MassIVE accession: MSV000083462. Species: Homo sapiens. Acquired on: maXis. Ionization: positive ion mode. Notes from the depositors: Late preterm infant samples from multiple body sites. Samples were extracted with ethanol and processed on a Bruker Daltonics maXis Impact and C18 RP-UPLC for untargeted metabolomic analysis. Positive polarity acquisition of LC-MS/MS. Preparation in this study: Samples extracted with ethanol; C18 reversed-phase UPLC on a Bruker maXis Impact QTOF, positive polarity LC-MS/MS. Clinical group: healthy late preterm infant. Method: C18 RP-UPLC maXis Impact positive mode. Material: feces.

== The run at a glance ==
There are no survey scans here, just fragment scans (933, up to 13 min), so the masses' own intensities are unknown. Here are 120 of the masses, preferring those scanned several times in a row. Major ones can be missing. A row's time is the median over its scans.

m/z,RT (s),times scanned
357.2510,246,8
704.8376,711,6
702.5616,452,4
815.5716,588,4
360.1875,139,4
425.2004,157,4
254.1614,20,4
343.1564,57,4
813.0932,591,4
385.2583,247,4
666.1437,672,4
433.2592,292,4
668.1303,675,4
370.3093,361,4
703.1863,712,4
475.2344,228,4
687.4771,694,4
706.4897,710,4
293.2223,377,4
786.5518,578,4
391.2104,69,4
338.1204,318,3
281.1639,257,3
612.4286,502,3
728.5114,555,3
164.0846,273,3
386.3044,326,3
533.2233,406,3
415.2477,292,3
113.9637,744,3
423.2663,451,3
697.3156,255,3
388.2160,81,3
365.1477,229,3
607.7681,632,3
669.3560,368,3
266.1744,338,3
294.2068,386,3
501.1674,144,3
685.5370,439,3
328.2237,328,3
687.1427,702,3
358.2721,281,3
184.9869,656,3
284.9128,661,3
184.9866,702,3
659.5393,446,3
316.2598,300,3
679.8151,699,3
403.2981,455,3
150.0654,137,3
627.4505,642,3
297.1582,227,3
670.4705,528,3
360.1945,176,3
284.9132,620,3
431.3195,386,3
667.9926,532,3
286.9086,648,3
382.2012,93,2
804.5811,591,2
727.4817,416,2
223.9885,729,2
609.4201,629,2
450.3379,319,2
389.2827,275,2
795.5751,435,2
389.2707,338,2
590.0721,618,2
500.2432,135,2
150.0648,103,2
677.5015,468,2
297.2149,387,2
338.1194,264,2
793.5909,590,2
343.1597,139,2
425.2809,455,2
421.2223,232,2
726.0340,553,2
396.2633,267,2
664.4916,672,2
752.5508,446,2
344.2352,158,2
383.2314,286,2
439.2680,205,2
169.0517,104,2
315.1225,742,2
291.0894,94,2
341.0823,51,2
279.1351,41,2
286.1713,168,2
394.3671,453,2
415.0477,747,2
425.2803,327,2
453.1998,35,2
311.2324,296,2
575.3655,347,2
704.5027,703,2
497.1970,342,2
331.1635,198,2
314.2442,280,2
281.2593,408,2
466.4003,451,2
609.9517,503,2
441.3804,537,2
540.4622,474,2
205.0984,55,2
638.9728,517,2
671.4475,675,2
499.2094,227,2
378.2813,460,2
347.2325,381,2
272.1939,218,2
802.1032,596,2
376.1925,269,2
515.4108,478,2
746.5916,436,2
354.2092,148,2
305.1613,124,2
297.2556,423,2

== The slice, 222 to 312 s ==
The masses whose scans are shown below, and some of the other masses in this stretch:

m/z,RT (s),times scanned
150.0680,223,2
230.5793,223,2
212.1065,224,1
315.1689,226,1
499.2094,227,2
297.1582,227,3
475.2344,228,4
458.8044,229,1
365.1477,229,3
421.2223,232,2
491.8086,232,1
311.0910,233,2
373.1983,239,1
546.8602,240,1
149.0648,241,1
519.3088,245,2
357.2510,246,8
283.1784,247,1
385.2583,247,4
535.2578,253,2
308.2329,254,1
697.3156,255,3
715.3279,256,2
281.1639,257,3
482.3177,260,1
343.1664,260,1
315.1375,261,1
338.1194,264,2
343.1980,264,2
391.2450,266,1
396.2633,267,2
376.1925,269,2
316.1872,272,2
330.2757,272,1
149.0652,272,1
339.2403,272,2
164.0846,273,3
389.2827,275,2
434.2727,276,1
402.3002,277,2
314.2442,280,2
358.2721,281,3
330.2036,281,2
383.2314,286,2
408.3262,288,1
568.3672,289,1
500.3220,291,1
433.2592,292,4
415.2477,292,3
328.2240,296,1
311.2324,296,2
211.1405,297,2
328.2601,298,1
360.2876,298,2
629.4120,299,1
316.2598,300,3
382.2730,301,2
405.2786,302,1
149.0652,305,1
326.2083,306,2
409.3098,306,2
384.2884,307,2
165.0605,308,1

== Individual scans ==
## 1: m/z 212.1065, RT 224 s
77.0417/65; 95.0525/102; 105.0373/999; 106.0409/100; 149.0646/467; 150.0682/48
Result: Candidate ion formulas, none certain: C6H18N3O3S+, score 0.55. The first would be C6H17N3O3S as [M+H]+. Under C6H18N3O3S+: fragment formulas: 105.0373 C4H9OS+, 77.0417 C3H9S+.

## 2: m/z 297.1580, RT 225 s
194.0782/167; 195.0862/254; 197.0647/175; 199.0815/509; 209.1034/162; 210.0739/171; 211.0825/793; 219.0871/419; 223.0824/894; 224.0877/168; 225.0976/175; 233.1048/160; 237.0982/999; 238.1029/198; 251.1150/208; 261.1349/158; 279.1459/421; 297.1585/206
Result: Precursor loses H2O to 279.1459, 2 H2O to 261.1349, C2H6O to 251.1150.

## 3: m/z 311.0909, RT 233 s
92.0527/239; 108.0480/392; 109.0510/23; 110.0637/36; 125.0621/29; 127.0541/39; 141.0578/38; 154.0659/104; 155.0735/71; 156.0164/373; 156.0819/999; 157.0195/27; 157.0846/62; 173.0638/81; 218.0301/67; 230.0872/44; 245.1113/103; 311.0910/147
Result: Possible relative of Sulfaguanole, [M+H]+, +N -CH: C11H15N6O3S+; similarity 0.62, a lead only.

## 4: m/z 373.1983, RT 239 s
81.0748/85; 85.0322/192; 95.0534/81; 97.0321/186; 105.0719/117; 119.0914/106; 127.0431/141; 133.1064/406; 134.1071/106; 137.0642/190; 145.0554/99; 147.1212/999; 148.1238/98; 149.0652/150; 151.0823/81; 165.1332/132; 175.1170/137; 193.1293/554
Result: Best ion formula, uncertain: C20H30NaO5+. This ion alone may not settle the call. Much of the strong signal is not assigned to this ion.

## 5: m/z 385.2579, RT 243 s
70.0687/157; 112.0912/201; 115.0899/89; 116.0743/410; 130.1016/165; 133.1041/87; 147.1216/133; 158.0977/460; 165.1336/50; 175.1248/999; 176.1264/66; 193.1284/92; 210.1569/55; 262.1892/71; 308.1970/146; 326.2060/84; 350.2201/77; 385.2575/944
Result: Likely formula C17H32N6O4 ([M+H]+, ion C17H33N6O4+).
Fragment ions:
385.2575: precursor
350.2201: C17H28N5O3+ (H2O + NH3 lost)
326.2060: C16H28N3O4+ (CH5N3 lost)
308.1970: C16H26N3O3+ (CH7N3O lost)
210.1569: C6H20N5O3+
193.1284: C6H17N4O3+
175.1248: C11H15N2+
165.1336: C5H17N4O2+
158.0977: C11H12N+

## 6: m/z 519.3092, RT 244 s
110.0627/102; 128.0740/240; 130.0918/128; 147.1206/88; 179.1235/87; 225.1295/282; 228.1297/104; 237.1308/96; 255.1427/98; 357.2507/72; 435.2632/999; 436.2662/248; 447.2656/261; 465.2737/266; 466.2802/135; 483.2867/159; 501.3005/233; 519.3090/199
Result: Precursor loses H2O to 501.3005, 2 H2O to 483.2867, 3 H2O to 465.2737.

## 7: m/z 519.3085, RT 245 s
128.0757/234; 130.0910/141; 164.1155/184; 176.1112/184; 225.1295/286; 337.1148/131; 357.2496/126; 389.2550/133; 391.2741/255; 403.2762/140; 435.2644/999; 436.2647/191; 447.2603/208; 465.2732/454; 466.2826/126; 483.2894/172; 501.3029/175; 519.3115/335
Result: Precursor loses 2 H2O to 483.2894, 3 H2O to 465.2732.

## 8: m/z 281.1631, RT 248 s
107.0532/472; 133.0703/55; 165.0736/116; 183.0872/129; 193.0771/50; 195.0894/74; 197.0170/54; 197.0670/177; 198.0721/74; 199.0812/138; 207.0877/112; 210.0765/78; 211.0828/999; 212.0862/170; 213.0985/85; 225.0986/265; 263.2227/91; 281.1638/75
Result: Best ion formula, uncertain: C18H21N2O+. Much of the strong signal is not assigned to this ion.

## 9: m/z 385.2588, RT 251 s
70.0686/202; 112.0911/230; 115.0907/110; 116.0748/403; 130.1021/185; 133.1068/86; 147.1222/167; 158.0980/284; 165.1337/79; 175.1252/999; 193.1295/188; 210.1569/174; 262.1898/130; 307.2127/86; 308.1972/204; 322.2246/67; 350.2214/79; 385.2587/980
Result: Likely formula C17H32N6O4 ([M+H]+, ion C17H33N6O4+).
Fragment ions:
385.2587: precursor
350.2214: C17H28N5O3+ (H2O + NH3 lost)
322.2246: C16H28N5O2+ (CH5NO2 lost)
308.1972: C16H26N3O3+ (CH7N3O lost)
210.1569: C6H20N5O3+
193.1295: C6H17N4O3+
175.1252: C11H15N2+
165.1337: C5H17N4O2+
158.0980: C11H12N+
133.1068: C4H13N4O+

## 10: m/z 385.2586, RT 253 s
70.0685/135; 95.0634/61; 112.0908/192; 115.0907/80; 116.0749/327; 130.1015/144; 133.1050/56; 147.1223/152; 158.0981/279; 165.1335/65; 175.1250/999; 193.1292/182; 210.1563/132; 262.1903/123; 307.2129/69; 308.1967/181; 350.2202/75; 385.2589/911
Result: Likely formula C17H32N6O4 ([M+H]+, ion C17H33N6O4+).
Fragment ions:
385.2589: precursor
350.2202: C17H28N5O3+ (H2O + NH3 lost)
308.1967: C16H26N3O3+ (CH7N3O lost)
210.1563: C6H20N5O3+
193.1292: C6H17N4O3+
175.1250: C11H15N2+
165.1335: C5H17N4O2+
158.0981: C11H12N+

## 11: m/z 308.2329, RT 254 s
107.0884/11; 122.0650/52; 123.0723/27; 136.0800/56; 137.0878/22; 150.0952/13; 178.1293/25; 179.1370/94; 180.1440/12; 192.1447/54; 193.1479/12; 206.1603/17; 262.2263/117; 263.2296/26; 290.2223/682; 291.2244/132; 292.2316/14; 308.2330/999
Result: Precursor loses H2O to 290.2223, CH2O2 to 262.2263. Candidate ion formulas, none certain: C17H30N3O2+, score 0.54. The first would be C17H29N3O2 as [M+H]+. Under C17H30N3O2+: assigned ions: 290.2223 C17H28N3O+, 262.2263 C16H28N3+.

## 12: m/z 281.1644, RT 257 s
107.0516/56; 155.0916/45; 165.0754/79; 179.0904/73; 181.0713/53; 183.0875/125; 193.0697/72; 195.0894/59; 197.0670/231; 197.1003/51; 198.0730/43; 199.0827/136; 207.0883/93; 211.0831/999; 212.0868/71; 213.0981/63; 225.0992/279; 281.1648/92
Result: Candidate ion formulas, none certain: C13H21N4O3+, score 0.25.

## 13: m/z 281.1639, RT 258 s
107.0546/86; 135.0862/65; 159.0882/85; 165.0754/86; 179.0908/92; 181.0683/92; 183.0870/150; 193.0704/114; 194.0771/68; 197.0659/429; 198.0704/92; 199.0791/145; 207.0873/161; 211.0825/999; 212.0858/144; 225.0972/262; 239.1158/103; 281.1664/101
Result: Precursor loses C3H6 to 239.1158.

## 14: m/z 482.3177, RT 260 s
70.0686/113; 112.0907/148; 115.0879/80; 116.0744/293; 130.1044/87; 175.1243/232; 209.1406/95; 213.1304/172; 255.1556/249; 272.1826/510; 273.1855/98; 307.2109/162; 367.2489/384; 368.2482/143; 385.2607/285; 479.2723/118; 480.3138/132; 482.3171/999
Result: Best ion formula, uncertain: C26H44NO7+. This scan alone may not settle the call.

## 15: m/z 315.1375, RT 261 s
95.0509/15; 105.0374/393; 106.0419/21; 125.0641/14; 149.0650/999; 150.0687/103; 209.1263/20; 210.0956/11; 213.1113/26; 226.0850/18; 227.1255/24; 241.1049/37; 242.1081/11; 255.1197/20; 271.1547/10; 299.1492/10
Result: Best ion formula, uncertain: C17H19N2O4+. This scan alone may not settle the call. Much of the strong signal is not assigned to this ion.

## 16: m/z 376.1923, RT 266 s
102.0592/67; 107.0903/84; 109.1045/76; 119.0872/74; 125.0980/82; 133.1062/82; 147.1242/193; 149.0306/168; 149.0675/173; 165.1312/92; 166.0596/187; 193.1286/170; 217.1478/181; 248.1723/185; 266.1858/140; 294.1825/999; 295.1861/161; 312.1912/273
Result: Fragments with one fitting formula: 147.1242 C5H15N4O+, 125.0980 C8H13O+.

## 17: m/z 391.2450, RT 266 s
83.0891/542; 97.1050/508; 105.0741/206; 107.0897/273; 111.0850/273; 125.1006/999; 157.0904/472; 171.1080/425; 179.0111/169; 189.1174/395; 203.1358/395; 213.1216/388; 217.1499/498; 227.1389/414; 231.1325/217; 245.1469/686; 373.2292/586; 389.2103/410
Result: Best ion formula, uncertain: C21H36NaO5+. This ion alone may not settle the call. Much of the strong signal is not assigned to this ion.

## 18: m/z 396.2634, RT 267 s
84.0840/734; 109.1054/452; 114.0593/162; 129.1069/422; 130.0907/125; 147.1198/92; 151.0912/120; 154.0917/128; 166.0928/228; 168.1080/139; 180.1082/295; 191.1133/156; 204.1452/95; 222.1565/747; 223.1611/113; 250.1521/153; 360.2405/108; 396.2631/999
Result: Precursor loses 2 H2O to 360.2405.

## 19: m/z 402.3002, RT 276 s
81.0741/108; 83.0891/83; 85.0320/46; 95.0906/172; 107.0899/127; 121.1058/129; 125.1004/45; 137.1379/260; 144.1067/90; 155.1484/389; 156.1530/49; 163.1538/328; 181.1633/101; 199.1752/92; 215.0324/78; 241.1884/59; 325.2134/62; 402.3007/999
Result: Fragments with one fitting formula: 163.1538 C6H19N4O+.

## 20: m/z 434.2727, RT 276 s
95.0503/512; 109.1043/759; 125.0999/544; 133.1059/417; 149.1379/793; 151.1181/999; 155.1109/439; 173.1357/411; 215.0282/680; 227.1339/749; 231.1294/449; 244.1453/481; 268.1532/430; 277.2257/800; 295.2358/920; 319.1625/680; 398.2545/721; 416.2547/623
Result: Best ion formula, uncertain: C21H40NO8+. The call may need more than this one scan. Much of the strong signal is not assigned to this ion.

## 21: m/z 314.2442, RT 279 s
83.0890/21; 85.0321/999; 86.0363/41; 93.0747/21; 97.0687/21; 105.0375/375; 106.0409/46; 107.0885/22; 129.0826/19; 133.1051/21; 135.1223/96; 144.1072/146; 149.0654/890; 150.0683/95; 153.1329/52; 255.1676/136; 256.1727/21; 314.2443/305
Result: Best ion formula, uncertain: C18H33O4+. The selected precursor is its M+1 isotope peak.

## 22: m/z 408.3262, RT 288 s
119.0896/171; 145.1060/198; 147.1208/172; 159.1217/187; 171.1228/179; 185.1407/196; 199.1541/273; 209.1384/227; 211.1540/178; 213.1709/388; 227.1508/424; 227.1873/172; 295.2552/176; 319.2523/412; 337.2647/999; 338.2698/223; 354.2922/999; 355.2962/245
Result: Precursor loses 3 H2O to 354.2922.

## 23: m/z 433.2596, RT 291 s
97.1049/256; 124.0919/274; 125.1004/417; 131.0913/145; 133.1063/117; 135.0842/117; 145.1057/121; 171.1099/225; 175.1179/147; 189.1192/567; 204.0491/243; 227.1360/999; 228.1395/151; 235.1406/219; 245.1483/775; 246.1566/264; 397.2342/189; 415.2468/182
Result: Precursor loses H2O to 415.2468.

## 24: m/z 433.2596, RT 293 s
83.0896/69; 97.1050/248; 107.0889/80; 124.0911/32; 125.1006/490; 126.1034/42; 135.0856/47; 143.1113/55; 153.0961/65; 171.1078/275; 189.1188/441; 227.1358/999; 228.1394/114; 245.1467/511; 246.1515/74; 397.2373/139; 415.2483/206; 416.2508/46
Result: Precursor loses H2O to 415.2483, 2 H2O to 397.2373.

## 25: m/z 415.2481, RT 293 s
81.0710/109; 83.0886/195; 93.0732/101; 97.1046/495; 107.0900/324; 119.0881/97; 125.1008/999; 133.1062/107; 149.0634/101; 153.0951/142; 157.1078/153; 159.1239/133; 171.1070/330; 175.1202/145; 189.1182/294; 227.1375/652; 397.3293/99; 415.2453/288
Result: Best ion formula, uncertain: C23H36NaO5+. This ion alone may not settle the call. Much of the strong signal is not assigned to this ion.

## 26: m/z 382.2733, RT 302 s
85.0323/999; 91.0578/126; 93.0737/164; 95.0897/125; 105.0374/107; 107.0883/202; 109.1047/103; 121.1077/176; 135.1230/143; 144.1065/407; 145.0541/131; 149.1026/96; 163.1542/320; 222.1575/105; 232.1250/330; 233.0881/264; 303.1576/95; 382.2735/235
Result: Fragments with one fitting formula: 163.1542 C6H19N4O+.

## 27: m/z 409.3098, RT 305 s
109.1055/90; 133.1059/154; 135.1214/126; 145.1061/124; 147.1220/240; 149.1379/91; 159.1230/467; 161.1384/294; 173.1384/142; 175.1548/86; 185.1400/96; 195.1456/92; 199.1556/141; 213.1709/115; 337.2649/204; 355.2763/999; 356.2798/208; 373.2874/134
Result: Precursor loses 2 H2O to 373.2874, 3 H2O to 355.2763.

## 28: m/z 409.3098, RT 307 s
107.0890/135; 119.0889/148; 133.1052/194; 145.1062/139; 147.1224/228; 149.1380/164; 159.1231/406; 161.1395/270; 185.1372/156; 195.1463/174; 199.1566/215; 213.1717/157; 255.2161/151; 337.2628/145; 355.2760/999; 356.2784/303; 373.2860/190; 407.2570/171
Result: Precursor loses 2 H2O to 373.2860, 3 H2O to 355.2760. Fragments with one fitting formula: 161.1395 C6H17N4O+.

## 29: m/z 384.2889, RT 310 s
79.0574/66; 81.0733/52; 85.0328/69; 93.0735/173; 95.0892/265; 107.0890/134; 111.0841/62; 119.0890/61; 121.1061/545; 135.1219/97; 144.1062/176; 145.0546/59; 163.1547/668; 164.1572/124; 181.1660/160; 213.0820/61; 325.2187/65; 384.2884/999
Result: Fragments with one fitting formula: 163.1547 C6H19N4O+.

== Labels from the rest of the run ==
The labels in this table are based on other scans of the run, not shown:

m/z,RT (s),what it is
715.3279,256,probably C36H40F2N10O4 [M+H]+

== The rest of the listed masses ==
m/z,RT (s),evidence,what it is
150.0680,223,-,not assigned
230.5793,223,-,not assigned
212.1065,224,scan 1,not assigned
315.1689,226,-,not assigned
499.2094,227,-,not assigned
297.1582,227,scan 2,not assigned
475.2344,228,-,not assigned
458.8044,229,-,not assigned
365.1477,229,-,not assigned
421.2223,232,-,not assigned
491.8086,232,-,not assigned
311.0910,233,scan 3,not assigned
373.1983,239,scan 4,tentatively C20H30NaO5+ (the spectrum may be mixed)
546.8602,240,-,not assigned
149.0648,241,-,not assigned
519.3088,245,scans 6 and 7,not assigned
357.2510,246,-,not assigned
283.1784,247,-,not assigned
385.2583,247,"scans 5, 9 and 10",probably C17H32N6O4 [M+H]+
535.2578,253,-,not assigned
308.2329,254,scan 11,not assigned
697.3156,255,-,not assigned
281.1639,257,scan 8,tentatively C18H21N2O+ (the spectrum may be mixed)
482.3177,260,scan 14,tentatively C26H44NO7+
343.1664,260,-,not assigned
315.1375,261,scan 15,tentatively C17H19N2O4+ (the spectrum may be mixed)
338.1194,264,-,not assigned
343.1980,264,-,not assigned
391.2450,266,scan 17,tentatively C21H36NaO5+ (the spectrum may be mixed)
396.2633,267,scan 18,not assigned
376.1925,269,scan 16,not assigned
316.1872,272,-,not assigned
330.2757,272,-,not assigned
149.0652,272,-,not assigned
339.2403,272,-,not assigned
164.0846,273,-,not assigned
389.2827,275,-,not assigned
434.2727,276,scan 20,tentatively C21H40NO8+ (the spectrum may be mixed)
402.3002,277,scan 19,not assigned
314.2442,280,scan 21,perhaps an isotope peak of C18H33O4+
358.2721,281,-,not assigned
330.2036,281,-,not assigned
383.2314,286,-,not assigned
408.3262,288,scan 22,not assigned
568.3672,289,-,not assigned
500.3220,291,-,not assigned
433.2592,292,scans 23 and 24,not assigned
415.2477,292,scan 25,tentatively C23H36NaO5+ (the spectrum may be mixed)
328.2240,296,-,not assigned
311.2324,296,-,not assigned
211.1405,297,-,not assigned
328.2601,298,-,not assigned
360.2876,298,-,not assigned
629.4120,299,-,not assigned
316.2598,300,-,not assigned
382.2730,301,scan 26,not assigned
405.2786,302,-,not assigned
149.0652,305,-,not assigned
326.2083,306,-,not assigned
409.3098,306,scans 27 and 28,not assigned
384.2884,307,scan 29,not assigned
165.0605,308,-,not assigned